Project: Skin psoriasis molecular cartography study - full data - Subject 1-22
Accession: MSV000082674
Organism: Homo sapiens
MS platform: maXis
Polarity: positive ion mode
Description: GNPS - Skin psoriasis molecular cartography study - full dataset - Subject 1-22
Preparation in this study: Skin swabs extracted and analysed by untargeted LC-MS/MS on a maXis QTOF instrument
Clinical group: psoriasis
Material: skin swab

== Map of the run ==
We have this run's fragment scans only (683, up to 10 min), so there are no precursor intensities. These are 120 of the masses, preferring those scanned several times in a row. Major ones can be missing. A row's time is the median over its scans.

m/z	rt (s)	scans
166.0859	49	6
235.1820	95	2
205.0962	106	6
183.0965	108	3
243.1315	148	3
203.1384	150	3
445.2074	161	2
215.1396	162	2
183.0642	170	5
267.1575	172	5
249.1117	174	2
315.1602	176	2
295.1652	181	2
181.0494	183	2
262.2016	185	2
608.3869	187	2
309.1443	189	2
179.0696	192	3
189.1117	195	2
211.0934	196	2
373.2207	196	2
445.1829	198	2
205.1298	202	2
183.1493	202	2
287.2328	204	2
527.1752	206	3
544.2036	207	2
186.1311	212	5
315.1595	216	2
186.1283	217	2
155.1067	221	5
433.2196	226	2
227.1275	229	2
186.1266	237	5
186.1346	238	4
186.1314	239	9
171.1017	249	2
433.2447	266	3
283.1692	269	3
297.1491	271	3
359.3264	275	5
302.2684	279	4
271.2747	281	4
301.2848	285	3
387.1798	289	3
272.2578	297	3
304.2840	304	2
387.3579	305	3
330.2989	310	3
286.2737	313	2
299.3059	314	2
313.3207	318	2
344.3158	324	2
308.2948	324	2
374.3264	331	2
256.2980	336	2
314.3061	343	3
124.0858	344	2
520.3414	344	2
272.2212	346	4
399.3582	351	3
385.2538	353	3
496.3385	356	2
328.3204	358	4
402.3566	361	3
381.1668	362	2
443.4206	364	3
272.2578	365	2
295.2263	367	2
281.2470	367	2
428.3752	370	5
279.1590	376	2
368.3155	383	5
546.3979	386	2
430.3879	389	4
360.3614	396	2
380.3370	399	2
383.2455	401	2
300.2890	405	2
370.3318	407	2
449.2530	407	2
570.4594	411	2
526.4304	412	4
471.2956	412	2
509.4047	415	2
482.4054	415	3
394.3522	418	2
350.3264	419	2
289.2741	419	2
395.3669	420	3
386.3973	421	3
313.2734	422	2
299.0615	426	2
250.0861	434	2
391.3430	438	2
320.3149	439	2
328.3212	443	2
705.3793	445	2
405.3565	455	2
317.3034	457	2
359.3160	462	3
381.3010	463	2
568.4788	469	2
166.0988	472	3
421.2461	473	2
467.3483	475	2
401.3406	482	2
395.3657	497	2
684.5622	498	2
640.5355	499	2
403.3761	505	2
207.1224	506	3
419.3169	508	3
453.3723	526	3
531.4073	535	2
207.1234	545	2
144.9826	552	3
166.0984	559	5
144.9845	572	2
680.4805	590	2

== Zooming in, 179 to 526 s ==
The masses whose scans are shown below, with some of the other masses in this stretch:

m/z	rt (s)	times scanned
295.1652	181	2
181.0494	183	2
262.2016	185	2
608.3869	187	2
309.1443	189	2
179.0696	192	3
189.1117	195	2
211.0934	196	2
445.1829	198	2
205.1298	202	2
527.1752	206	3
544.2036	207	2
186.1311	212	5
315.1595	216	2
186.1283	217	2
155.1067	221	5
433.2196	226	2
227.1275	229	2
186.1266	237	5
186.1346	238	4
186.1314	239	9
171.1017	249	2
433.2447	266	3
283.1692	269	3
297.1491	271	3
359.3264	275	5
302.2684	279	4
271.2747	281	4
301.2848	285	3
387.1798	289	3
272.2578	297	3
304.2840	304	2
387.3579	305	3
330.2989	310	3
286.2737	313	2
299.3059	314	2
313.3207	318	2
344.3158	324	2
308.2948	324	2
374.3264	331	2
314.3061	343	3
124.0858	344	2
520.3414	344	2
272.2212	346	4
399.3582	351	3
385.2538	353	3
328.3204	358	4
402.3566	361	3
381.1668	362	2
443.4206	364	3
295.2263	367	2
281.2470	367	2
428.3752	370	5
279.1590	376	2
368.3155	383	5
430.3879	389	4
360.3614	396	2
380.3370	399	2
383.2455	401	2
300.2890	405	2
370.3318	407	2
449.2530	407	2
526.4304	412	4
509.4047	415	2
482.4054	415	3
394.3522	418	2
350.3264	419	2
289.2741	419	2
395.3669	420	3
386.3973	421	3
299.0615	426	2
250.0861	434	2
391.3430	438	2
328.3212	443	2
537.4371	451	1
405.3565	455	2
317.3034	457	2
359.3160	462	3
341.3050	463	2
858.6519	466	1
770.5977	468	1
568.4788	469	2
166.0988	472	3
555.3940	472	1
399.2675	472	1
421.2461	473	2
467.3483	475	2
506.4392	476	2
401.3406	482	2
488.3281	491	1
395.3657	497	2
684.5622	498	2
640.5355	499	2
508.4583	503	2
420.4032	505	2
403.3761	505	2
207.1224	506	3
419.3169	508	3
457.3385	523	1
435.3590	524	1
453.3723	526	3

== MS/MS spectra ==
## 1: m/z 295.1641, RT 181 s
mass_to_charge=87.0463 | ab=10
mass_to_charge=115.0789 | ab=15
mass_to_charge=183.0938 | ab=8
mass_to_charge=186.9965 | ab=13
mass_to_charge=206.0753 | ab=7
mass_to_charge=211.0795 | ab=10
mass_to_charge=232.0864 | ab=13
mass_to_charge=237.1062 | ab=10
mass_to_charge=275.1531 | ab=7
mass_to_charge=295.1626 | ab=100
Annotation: Ion formula probably C15H23N2O4+. This scan alone may not settle the call.

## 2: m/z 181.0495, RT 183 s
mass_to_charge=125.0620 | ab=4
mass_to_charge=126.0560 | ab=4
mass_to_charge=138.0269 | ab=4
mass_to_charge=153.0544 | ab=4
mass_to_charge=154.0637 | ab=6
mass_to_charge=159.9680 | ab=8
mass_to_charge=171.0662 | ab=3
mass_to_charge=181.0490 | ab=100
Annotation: Ion formula probably C9H9O4+.

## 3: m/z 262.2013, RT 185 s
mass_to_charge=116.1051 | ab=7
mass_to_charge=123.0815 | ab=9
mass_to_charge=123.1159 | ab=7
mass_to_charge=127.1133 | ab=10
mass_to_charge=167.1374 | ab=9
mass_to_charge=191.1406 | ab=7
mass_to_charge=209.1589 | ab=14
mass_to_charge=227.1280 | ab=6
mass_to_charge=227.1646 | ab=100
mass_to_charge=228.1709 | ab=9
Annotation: C13H28NO4+; most likely C13H24O4 as [M+NH4]+. No structure assigned. This scan alone may not settle the call.
Assigned peaks: 227.1646 C13H23O3+ loss of H2O + NH3; 123.1159 C9H15+; 123.0815 C8H11O+

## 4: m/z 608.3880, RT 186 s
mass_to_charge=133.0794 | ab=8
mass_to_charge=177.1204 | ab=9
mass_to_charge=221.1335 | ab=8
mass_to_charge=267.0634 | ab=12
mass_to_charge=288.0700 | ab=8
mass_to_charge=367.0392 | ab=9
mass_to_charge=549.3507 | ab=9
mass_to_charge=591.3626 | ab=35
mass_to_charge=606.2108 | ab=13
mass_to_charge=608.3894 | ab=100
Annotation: Ion formula probably C26H58NO14+. This scan alone may not settle the call.

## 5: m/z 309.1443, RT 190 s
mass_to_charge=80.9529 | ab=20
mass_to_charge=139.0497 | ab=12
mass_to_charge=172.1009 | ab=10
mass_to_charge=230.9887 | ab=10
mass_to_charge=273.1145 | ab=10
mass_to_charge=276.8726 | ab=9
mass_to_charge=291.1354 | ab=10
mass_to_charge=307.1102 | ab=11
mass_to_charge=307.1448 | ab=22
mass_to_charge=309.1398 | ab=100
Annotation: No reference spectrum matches. Formula: undetermined. Losses from the precursor: H2O to 291.1354. By mass alone: 139.0497 C6H7N2O2+.

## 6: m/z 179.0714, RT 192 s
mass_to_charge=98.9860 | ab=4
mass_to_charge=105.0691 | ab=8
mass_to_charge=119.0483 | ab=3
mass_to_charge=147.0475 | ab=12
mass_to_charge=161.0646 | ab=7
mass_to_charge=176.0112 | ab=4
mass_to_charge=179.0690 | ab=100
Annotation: C10H11O3+; most likely C10H10O3 as [M+H]+. No structure assigned.

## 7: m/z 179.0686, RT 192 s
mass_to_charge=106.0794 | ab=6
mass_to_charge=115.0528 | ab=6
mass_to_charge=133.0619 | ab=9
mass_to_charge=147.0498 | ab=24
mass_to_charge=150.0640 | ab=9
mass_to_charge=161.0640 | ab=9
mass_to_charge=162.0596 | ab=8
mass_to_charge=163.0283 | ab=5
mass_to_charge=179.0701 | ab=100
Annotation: Composition C10H11O3+; not identified further. This scan alone may not settle the call.

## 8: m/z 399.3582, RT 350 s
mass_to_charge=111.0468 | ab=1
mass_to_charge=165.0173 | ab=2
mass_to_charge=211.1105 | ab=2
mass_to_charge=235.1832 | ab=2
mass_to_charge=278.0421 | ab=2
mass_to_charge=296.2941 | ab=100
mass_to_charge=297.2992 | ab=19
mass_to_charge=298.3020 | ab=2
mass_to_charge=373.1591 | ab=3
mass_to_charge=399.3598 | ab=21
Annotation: [M+H]+ of C23H46N2O3; probably pendecamaine, CCCCCCCCCCCCCCCC(=O)NCCC[N+](C)(C)CC(=O)[O-] or a near isomer. This scan alone may not settle the call.
Assigned peaks: 399.3598 C23H47N2O3+ precursor; 296.2941 C19H38NO+

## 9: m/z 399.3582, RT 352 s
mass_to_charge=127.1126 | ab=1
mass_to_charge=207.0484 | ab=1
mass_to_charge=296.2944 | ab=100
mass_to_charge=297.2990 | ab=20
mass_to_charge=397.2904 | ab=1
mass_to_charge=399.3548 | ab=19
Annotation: [M+H]+ of C23H46N2O3; a weak lead is pendecamaine, CCCCCCCCCCCCCCCC(=O)NCCC[N+](C)(C)CC(=O)[O-] or something close to it. Likely class: Carboxylic acids and derivatives.
Assigned peaks: 399.3548 C23H47N2O3+ precursor; 296.2944 C19H38NO+

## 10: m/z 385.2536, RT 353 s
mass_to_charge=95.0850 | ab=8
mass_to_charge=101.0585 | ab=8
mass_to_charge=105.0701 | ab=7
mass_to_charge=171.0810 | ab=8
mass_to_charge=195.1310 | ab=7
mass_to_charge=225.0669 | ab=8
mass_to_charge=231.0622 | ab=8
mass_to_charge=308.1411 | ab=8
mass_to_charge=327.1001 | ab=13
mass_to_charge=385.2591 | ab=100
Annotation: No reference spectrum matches. Formula: undetermined. By mass alone: 105.0701 C8H9+, 95.0850 C7H11+.

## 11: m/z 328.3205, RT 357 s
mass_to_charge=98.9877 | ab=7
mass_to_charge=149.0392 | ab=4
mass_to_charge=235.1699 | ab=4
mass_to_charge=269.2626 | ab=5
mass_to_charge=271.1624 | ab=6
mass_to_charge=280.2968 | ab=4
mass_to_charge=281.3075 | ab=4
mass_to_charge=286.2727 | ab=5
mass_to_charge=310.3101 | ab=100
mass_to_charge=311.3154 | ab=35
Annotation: C20H42NO2+; most likely C20H41NO2 as [M+H]+. No structure assigned.
Assigned peaks: 310.3101 C20H40NO+ loss of H2O; 286.2727 C17H36NO2+ loss of C3H6
Candidates for C20H41NO2 [M+H]+, with the chance of each: N,N-Dimethylsphingosine, CCCCCCCCCCCCCC=CC(O)C(CO)N(C)C (0.19); NAE 18:0, CCCCCCCCCCCCCCCCCC(=O)NCCO (0.06); 2-(methylamino)nonadec-4-ene-1,3-diol, CCCCCCCCCCCCCCC=CC(O)C(CO)NC (0.03); other (0.72)

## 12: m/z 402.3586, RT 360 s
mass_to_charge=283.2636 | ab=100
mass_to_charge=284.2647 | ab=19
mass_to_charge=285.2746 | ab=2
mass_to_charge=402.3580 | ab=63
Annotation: [M]+ of C23H48NO4; probably 2-hexadecanoyloxyethyl-bis(2-hydroxyethyl)-methylazanium, CCCCCCCCCCCCCCCC(=O)OCC[N+](C)(CCO)CCO or a near isomer.
Assigned peaks: 283.2636 C18H35O2+

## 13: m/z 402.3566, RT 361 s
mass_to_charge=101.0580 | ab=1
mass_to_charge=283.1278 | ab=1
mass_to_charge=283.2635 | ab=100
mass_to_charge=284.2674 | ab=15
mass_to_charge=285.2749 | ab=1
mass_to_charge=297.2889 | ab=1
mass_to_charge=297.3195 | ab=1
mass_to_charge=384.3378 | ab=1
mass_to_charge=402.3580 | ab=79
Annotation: [M]+ of C23H48NO4; probably 2-hexadecanoyloxyethyl-bis(2-hydroxyethyl)-methylazanium, CCCCCCCCCCCCCCCC(=O)OCC[N+](C)(CCO)CCO or a near isomer.
Assigned peaks: 402.3580 C23H48NO4+ precursor; 283.2635 C18H35O2+

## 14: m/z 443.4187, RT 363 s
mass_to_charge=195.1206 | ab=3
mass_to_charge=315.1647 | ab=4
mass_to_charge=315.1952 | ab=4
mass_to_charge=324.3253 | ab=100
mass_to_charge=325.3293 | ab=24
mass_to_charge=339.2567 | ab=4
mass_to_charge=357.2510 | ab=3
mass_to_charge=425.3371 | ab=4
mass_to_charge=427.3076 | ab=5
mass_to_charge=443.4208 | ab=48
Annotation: Ion formula probably C26H55N2O3+. Likely class: Fatty Acyls.
Assigned peaks: 443.4208 C26H55N2O3+ precursor; 324.3253 C21H42NO+
Candidates for C26H55N2O3 [M]+, with the chance of each: CCCCCCCCCCCCCCCCCC(=O)NCCC[N+](C)(C)CC(O)CO (0.49); other (0.51)

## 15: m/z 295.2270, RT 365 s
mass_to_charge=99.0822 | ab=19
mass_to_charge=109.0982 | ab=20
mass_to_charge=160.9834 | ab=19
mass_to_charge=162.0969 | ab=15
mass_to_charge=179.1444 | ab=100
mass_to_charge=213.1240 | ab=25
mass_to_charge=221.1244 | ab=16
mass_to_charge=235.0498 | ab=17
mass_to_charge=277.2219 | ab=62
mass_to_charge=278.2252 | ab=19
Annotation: Ion formula probably C18H31O3+.

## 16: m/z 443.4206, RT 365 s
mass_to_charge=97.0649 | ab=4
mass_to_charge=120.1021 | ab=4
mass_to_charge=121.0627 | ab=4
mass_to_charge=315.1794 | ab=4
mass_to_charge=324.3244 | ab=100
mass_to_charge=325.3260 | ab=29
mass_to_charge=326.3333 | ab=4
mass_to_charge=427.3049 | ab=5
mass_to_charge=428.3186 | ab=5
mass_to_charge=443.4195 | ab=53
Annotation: Ion formula probably C26H55N2O3+. Likely class: Fatty Acyls. This scan alone may not settle the call.
Assigned peaks: 443.4195 C26H55N2O3+ precursor; 324.3244 C21H42NO+
Candidates for C26H55N2O3 [M]+, with the chance of each: CCCCCCCCCCCCCCCCCC(=O)NCCC[N+](C)(C)CC(O)CO (0.36); other (0.64)

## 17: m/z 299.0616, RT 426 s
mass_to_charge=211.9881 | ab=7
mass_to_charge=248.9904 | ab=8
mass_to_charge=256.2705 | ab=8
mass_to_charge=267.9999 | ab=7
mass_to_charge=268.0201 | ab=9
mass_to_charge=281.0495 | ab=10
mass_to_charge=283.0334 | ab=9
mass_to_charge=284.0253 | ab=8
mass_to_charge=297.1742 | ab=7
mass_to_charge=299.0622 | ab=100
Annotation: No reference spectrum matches. Formula: undetermined. Losses from the precursor: H2O to 281.0495, CH5N to 268.0201.

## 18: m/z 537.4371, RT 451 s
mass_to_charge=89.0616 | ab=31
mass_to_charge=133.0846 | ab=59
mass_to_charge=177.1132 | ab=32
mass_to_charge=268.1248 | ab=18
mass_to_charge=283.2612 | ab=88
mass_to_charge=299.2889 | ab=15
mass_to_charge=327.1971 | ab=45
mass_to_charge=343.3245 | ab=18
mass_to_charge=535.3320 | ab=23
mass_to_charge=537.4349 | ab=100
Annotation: Composition C29H61O8+; not identified further. This scan alone may not settle the call.

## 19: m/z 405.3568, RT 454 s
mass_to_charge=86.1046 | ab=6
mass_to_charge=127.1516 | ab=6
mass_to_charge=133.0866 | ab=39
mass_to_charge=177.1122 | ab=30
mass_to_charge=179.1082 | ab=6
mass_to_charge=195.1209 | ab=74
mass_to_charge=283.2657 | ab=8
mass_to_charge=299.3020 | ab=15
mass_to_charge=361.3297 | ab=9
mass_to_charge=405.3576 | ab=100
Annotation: Composition C23H49O5+; not identified further. This scan alone may not settle the call.

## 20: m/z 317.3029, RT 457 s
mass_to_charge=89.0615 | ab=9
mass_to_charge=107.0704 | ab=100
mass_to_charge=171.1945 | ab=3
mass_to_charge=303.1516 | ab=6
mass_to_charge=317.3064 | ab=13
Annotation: Ion formula probably C19H41O3+. This scan alone may not settle the call.
Assigned peaks: 317.3064 C19H41O3+ precursor; 107.0704 C4H11O3+

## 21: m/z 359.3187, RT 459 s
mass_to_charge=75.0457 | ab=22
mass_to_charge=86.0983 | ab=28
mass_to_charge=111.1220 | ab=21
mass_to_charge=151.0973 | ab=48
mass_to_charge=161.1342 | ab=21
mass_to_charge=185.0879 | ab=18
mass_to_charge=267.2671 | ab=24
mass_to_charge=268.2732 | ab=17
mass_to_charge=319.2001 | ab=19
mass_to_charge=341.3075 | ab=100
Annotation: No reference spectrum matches. Formula: undetermined. Losses from the precursor: H2O to 341.3075.

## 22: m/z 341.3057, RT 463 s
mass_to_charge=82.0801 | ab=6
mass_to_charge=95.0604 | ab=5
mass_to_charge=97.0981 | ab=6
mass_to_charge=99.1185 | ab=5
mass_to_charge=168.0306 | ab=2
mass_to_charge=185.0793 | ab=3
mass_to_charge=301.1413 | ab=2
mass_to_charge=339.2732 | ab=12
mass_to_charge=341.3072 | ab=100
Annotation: Ion formula probably C21H41O3+. This scan alone may not settle the call.

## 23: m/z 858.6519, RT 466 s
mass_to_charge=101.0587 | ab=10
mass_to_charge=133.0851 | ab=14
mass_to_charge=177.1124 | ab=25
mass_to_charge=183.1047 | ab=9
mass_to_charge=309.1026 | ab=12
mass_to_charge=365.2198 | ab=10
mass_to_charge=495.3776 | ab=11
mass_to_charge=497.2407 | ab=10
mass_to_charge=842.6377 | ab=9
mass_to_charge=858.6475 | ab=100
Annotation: Ion formula probably C44H92NO14+. This ion alone may not settle the call.
Assigned peaks: 858.6475 C44H92NO14+ precursor; 365.2198 C20H31NO5+•; 183.1047 C13H13N+•; 177.1124 C8H17O4+; 133.0851 C6H13O3+; 101.0587 C5H9O2+

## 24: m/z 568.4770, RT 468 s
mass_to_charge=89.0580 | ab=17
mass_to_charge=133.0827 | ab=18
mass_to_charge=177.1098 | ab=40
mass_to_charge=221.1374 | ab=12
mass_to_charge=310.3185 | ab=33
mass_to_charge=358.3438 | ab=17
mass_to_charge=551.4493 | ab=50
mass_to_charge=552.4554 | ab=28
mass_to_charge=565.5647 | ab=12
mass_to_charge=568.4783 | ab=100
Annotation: Composition C30H66NO8+; not identified further. This scan alone may not settle the call.

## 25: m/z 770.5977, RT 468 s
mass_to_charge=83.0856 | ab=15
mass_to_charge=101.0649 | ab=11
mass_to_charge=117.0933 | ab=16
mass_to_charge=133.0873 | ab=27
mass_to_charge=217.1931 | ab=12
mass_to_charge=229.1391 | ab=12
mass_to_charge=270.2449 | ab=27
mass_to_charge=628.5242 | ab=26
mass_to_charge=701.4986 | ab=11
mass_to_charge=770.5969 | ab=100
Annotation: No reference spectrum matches. Formula: undetermined. By mass alone: 83.0856 C6H11+.

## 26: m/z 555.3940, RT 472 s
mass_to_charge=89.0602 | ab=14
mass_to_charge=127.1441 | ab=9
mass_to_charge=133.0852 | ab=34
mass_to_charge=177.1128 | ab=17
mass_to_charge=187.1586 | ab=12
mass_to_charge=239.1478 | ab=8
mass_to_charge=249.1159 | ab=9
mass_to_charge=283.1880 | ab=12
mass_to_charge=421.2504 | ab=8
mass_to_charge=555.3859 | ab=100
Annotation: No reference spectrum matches. Formula: undetermined. By mass alone: 89.0602 C4H9O2+. Commonly read as 89.0602 (polyethylene glycol unit), though other structures fit.

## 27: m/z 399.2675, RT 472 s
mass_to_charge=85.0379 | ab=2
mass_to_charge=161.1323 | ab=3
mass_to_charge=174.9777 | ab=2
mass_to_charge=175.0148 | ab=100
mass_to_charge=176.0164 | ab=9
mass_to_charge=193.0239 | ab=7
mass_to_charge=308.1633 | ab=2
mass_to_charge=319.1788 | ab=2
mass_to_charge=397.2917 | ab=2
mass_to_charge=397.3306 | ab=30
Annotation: Ion formula probably C22H40O4P+.
Assigned peaks: 175.0148 C6H8O4P+
Candidates for C22H39O4P [M+H]+, with the chance of each: bis(2-ethylhexyl) phenyl phosphate, CCCCC(CC)COP(=O)(OCC(CC)CCCC)Oc1ccccc1 (0.15); bis(6-methylheptyl) phenyl phosphate, CC(C)CCCCCOP(=O)(OCCCCCC(C)C)Oc1ccccc1 (0.10); dioctyl phenyl phosphate, CCCCCCCCOP(=O)(OCCCCCCCC)Oc1ccccc1 (0.06); other (0.69)

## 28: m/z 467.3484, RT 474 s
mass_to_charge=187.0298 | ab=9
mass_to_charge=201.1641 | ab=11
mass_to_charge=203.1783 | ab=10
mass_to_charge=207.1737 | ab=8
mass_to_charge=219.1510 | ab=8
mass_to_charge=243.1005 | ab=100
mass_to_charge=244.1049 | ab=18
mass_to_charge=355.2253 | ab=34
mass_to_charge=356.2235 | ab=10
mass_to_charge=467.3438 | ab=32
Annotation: Ion formula probably C31H47O3+. This scan alone may not settle the call.
Assigned peaks: 355.2253 C23H31O3+; 243.1005 C15H15O3+; 207.1737 C14H23O+; 203.1783 C15H23+; 201.1641 C15H21+

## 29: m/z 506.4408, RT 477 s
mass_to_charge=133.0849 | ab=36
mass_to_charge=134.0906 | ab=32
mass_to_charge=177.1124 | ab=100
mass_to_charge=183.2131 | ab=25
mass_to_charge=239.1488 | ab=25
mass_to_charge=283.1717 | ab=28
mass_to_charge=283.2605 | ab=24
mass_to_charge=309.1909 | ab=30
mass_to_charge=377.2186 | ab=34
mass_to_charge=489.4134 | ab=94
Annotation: Ion formula probably C28H60NO6+.

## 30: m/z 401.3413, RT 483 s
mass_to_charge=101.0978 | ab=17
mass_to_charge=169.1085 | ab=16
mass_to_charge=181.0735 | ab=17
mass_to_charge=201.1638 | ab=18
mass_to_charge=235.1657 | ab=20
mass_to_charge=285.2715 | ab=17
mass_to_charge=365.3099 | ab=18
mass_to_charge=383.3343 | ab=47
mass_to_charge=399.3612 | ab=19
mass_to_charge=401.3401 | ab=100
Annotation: Composition C27H45O2+; not identified further. Much of the strong signal is not assigned to this ion.

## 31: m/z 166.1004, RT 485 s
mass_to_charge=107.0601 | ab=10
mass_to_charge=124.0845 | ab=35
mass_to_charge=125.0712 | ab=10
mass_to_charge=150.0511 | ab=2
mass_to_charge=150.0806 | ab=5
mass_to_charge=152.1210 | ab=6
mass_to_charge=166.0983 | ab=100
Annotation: Ion formula probably C6H17NO2P+. This scan alone may not settle the call.

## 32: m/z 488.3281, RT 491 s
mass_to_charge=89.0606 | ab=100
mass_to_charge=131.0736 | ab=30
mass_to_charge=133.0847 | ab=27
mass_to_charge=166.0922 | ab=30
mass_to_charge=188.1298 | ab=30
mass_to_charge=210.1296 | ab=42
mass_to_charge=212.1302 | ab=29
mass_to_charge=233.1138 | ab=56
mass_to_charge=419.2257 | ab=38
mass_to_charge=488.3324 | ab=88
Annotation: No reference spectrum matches. Formula: undetermined. By mass alone: 89.0606 C4H9O2+. Commonly read as 89.0606 (polyethylene glycol unit), though other structures fit.

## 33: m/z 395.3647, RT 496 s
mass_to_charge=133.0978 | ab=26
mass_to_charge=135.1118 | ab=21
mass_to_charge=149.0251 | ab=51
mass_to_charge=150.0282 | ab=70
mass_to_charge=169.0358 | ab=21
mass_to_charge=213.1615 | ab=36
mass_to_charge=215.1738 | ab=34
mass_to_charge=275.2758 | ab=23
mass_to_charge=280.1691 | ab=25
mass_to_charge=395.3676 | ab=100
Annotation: Composition C29H47+; not identified further. This scan alone may not settle the call. Much of the strong signal is not assigned to this ion.

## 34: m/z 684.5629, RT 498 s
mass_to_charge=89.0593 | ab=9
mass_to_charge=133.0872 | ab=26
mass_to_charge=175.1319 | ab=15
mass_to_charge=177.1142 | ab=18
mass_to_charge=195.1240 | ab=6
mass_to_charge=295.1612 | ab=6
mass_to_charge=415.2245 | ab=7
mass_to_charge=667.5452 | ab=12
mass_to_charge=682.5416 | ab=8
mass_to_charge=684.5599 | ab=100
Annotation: Ion formula probably C36H78NO10+.

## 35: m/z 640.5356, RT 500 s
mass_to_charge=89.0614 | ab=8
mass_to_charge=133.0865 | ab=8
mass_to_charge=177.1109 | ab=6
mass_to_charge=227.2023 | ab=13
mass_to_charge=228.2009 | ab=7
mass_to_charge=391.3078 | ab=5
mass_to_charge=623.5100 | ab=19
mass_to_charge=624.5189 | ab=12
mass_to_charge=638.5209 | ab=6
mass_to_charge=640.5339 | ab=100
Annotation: C34H74NO9+; most likely C34H70O9 as [M+NH4]+. No structure assigned.

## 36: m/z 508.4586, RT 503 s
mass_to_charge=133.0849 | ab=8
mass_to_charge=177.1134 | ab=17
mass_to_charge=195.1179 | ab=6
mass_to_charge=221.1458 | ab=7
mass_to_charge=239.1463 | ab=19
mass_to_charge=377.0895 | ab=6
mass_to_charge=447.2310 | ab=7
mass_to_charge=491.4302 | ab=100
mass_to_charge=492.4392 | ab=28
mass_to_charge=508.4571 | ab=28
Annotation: C28H62NO6+; most likely C28H58O6 as [M+NH4]+. No structure assigned. Likely class: Organooxygen compounds. This scan alone may not settle the call.
Assigned peaks: 508.4571 C28H62NO6+ precursor; 491.4302 C28H59O6+ loss of NH3
Candidates for C28H58O6 [M+NH4]+, with the chance of each: 2-[2-[2-[2-(2-octadecoxyethoxy)ethoxy]ethoxy]ethoxy]ethanol, CCCCCCCCCCCCCCCCCCOCCOCCOCCOCCOCCO (0.36); other (0.64)

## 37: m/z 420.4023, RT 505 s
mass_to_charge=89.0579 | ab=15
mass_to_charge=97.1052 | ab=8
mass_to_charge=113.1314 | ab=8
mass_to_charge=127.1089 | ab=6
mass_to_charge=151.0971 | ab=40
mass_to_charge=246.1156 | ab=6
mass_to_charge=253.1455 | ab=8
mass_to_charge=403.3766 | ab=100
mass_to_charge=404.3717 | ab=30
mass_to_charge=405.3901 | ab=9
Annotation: Ion formula probably C24H54NO4+. This scan alone may not settle the call.
Assigned peaks: 404.3717 C23H50NO4+ loss of CH4; 403.3766 C24H51O4+ loss of NH3; 151.0971 C6H15O4+; 113.1314 C8H17+

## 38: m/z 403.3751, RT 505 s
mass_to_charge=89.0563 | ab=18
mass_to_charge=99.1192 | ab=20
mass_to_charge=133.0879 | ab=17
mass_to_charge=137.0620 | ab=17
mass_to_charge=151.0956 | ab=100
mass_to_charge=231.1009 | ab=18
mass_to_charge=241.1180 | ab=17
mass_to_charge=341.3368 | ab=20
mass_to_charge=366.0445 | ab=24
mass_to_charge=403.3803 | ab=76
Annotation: [M+H]+ of C24H50O4; a weak lead is 2-[2-(2-octadecoxyethoxy)ethoxy]ethanol, CCCCCCCCCCCCCCCCCCOCCOCCOCCO or something close to it.

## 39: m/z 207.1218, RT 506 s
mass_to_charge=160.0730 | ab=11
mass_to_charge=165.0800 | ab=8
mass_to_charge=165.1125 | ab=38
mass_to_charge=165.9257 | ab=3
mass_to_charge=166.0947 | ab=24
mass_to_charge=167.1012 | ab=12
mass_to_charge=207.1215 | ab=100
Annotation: Ion formula probably C8H16N4NaO+. This ion alone may not settle the call.
Assigned peaks: 207.1215 C8H16N4NaO+ precursor; 166.0947 C6H13N3NaO+ loss of C2H3N; 165.1125 C8H13N4+

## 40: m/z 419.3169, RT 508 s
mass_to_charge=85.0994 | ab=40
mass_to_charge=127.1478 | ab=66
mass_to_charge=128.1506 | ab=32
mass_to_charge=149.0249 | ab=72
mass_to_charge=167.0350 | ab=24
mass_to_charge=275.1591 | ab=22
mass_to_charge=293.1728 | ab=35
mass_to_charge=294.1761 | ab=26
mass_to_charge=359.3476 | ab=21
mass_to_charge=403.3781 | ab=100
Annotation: Composition C26H43O4+; not identified further. This scan alone may not settle the call. Much of the strong signal is not assigned to this ion.

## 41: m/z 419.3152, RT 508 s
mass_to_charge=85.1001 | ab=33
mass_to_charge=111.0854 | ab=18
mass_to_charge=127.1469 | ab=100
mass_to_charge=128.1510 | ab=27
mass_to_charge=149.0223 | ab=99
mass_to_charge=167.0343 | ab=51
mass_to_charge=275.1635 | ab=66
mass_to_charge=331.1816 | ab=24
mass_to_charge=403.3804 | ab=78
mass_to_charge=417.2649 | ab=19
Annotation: Composition C26H43O4+; not identified further. This scan alone may not settle the call.
Assigned peaks: 275.1635 C17H23O3+; 167.0343 C8H7O4+; 149.0223 C8H5O3+; 127.1469 C9H19+; 85.1001 C6H13+

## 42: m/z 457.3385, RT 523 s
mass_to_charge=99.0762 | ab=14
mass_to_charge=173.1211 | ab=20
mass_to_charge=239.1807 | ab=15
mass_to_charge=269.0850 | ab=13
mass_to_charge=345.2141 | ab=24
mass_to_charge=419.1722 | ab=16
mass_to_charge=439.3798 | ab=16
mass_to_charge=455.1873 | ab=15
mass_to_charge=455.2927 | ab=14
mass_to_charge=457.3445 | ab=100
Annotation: Ion formula probably C24H51NaO4P+. This ion alone may not settle the call.

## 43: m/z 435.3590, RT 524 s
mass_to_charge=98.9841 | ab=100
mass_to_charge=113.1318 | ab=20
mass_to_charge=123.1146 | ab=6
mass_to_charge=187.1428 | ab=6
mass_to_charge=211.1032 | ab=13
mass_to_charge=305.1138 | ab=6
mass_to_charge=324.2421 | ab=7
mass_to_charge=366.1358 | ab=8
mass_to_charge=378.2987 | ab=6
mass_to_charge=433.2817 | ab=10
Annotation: [M+H]+ of C24H51O4P; a weak lead is Tris(2-ethylhexyl)phosphate, CCCCC(CC)COP(=O)(OCC(CC)CCCC)OCC(CC)CCCC or something close to it. Likely class: Organic phosphoric acids and derivatives.
Assigned peaks: 113.1318 C8H17+; 98.9841 H4O4P+
Candidates for C24H51O4P [M+H]+, with the chance of each: Tris(2-ethylhexyl)phosphate, CCCCC(CC)COP(=O)(OCC(CC)CCCC)OCC(CC)CCCC (0.39); trioctyl phosphate, CCCCCCCCOP(=O)(OCCCCCCCC)OCCCCCCCC (0.04); other (0.57)

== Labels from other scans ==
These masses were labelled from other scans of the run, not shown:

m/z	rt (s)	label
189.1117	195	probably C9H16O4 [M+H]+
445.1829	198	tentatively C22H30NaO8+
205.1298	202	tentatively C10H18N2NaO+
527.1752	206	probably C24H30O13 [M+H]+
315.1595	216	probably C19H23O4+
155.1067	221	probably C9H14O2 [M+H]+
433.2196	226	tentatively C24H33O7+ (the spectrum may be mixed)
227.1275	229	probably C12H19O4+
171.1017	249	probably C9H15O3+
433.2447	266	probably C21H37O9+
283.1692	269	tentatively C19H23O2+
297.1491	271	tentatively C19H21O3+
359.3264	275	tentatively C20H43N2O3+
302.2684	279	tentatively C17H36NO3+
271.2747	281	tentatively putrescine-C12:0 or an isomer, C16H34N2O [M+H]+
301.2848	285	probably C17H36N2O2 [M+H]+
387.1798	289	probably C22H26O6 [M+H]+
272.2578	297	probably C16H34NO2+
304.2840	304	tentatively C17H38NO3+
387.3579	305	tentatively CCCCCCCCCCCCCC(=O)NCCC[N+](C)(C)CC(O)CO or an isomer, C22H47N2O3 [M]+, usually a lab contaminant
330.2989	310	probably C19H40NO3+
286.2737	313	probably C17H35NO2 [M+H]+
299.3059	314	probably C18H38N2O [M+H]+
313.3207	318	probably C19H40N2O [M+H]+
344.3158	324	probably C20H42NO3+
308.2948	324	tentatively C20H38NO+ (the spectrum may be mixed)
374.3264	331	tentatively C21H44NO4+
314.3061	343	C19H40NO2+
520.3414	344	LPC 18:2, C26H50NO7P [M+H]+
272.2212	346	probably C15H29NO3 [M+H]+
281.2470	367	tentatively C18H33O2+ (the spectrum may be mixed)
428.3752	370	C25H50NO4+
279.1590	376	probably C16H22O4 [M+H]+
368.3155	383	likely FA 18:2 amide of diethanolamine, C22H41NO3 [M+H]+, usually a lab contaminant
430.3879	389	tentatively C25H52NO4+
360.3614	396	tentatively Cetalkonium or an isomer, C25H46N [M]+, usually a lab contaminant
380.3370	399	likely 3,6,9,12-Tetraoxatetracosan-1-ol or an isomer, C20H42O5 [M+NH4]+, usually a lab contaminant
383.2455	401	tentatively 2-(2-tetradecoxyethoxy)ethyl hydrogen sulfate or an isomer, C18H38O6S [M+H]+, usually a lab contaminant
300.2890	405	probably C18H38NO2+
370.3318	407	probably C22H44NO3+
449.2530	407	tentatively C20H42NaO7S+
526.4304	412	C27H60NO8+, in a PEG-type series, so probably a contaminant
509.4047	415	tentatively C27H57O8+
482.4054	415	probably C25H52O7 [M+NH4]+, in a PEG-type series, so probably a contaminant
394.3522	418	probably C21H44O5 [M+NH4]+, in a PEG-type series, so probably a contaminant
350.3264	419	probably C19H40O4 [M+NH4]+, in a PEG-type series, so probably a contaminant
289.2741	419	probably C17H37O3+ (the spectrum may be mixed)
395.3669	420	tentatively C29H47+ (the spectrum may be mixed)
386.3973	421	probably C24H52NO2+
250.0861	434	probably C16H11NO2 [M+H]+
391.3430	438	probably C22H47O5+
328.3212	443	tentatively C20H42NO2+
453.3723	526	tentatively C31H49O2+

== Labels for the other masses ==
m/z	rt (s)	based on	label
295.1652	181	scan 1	tentatively C15H23N2O4+
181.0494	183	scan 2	tentatively C9H9O4+
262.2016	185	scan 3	probably C13H24O4 [M+NH4]+
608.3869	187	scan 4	tentatively C26H58NO14+
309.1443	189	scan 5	not assigned
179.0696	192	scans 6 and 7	probably C10H10O3 [M+H]+
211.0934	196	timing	probably [M+Na]+ of the molecule that gives 189.1117 (C9H16O4)
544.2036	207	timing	probably [M+NH4]+ of the molecule that gives 527.1752 (C24H30O13)
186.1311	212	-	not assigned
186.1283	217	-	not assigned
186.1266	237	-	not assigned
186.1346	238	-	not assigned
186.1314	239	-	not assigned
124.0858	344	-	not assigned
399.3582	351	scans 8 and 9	likely pendecamaine or an isomer, C23H46N2O3 [M+H]+, usually a lab contaminant
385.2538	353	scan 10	not assigned
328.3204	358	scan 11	probably C20H41NO2 [M+H]+
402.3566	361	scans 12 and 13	likely 2-hexadecanoyloxyethyl-bis(2-hydroxyethyl)-methylazanium or an isomer, C23H48NO4 [M]+, usually a lab contaminant
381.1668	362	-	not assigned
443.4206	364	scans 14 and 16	tentatively C26H55N2O3+
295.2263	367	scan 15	tentatively C18H31O3+
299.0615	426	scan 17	not assigned
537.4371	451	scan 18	probably C29H61O8+
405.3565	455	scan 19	probably C23H49O5+
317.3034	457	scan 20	tentatively C19H41O3+
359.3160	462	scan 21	not assigned
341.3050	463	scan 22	tentatively C21H41O3+
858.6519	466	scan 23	tentatively C44H92NO14+
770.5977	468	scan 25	not assigned
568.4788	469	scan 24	probably C30H66NO8+, in a PEG-type series, so probably a contaminant
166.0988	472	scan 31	tentatively C6H17NO2P+
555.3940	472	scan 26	not assigned
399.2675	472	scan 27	tentatively C22H40O4P+
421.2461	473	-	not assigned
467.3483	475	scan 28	tentatively C31H47O3+
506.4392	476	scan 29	tentatively C28H60NO6+
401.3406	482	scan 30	probably C27H45O2+ (the spectrum may be mixed)
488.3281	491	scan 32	not assigned
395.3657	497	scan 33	probably C29H47+ (the spectrum may be mixed)
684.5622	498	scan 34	tentatively C36H78NO10+, in a PEG-type series, so probably a contaminant
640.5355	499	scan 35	probably C34H70O9 [M+NH4]+, in a PEG-type series, so probably a contaminant
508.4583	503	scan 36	probably C28H58O6 [M+NH4]+, in a PEG-type series, so probably a contaminant
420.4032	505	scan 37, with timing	probably [M+NH4]+ of the molecule that gives 403.3761 (tentatively 2-[2-(2-octadecoxyethoxy)ethoxy]ethanol or an isomer), usually a lab contaminant
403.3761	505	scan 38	tentatively 2-[2-(2-octadecoxyethoxy)ethoxy]ethanol or an isomer, C24H50O4 [M+H]+, usually a lab contaminant
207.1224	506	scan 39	tentatively C8H16N4NaO+
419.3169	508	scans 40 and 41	probably C26H43O4+ (the spectrum may be mixed)
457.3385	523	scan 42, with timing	probably [M+Na]+ of the molecule that gives 435.3590 (tentatively Tris(2-ethylhexyl)phosphate or an isomer), usually a lab contaminant
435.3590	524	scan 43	tentatively Tris(2-ethylhexyl)phosphate or an isomer, C24H51O4P [M+H]+, usually a lab contaminant

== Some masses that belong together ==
- At 195 s, 2 masses probably come from one molecule, C9H16O4: 189.1117 [M+H]+ and 211.0934 [M+Na]+.
- At 206 s, 2 masses probably come from one molecule, C24H30O13: 527.1752 [M+H]+ and 544.2036 [M+NH4]+.
- At 505 s, 2 masses probably come from one molecule, tentatively 2-[2-(2-octadecoxyethoxy)ethoxy]ethanol or an isomer (C24H50O4), usually a lab contaminant: 403.3761 [M+H]+ and 420.4032 [M+NH4]+.
- At 524 s, 2 masses probably come from one molecule, tentatively Tris(2-ethylhexyl)phosphate or an isomer (C24H51O4P), usually a lab contaminant: 435.3590 [M+H]+ and 457.3385 [M+Na]+.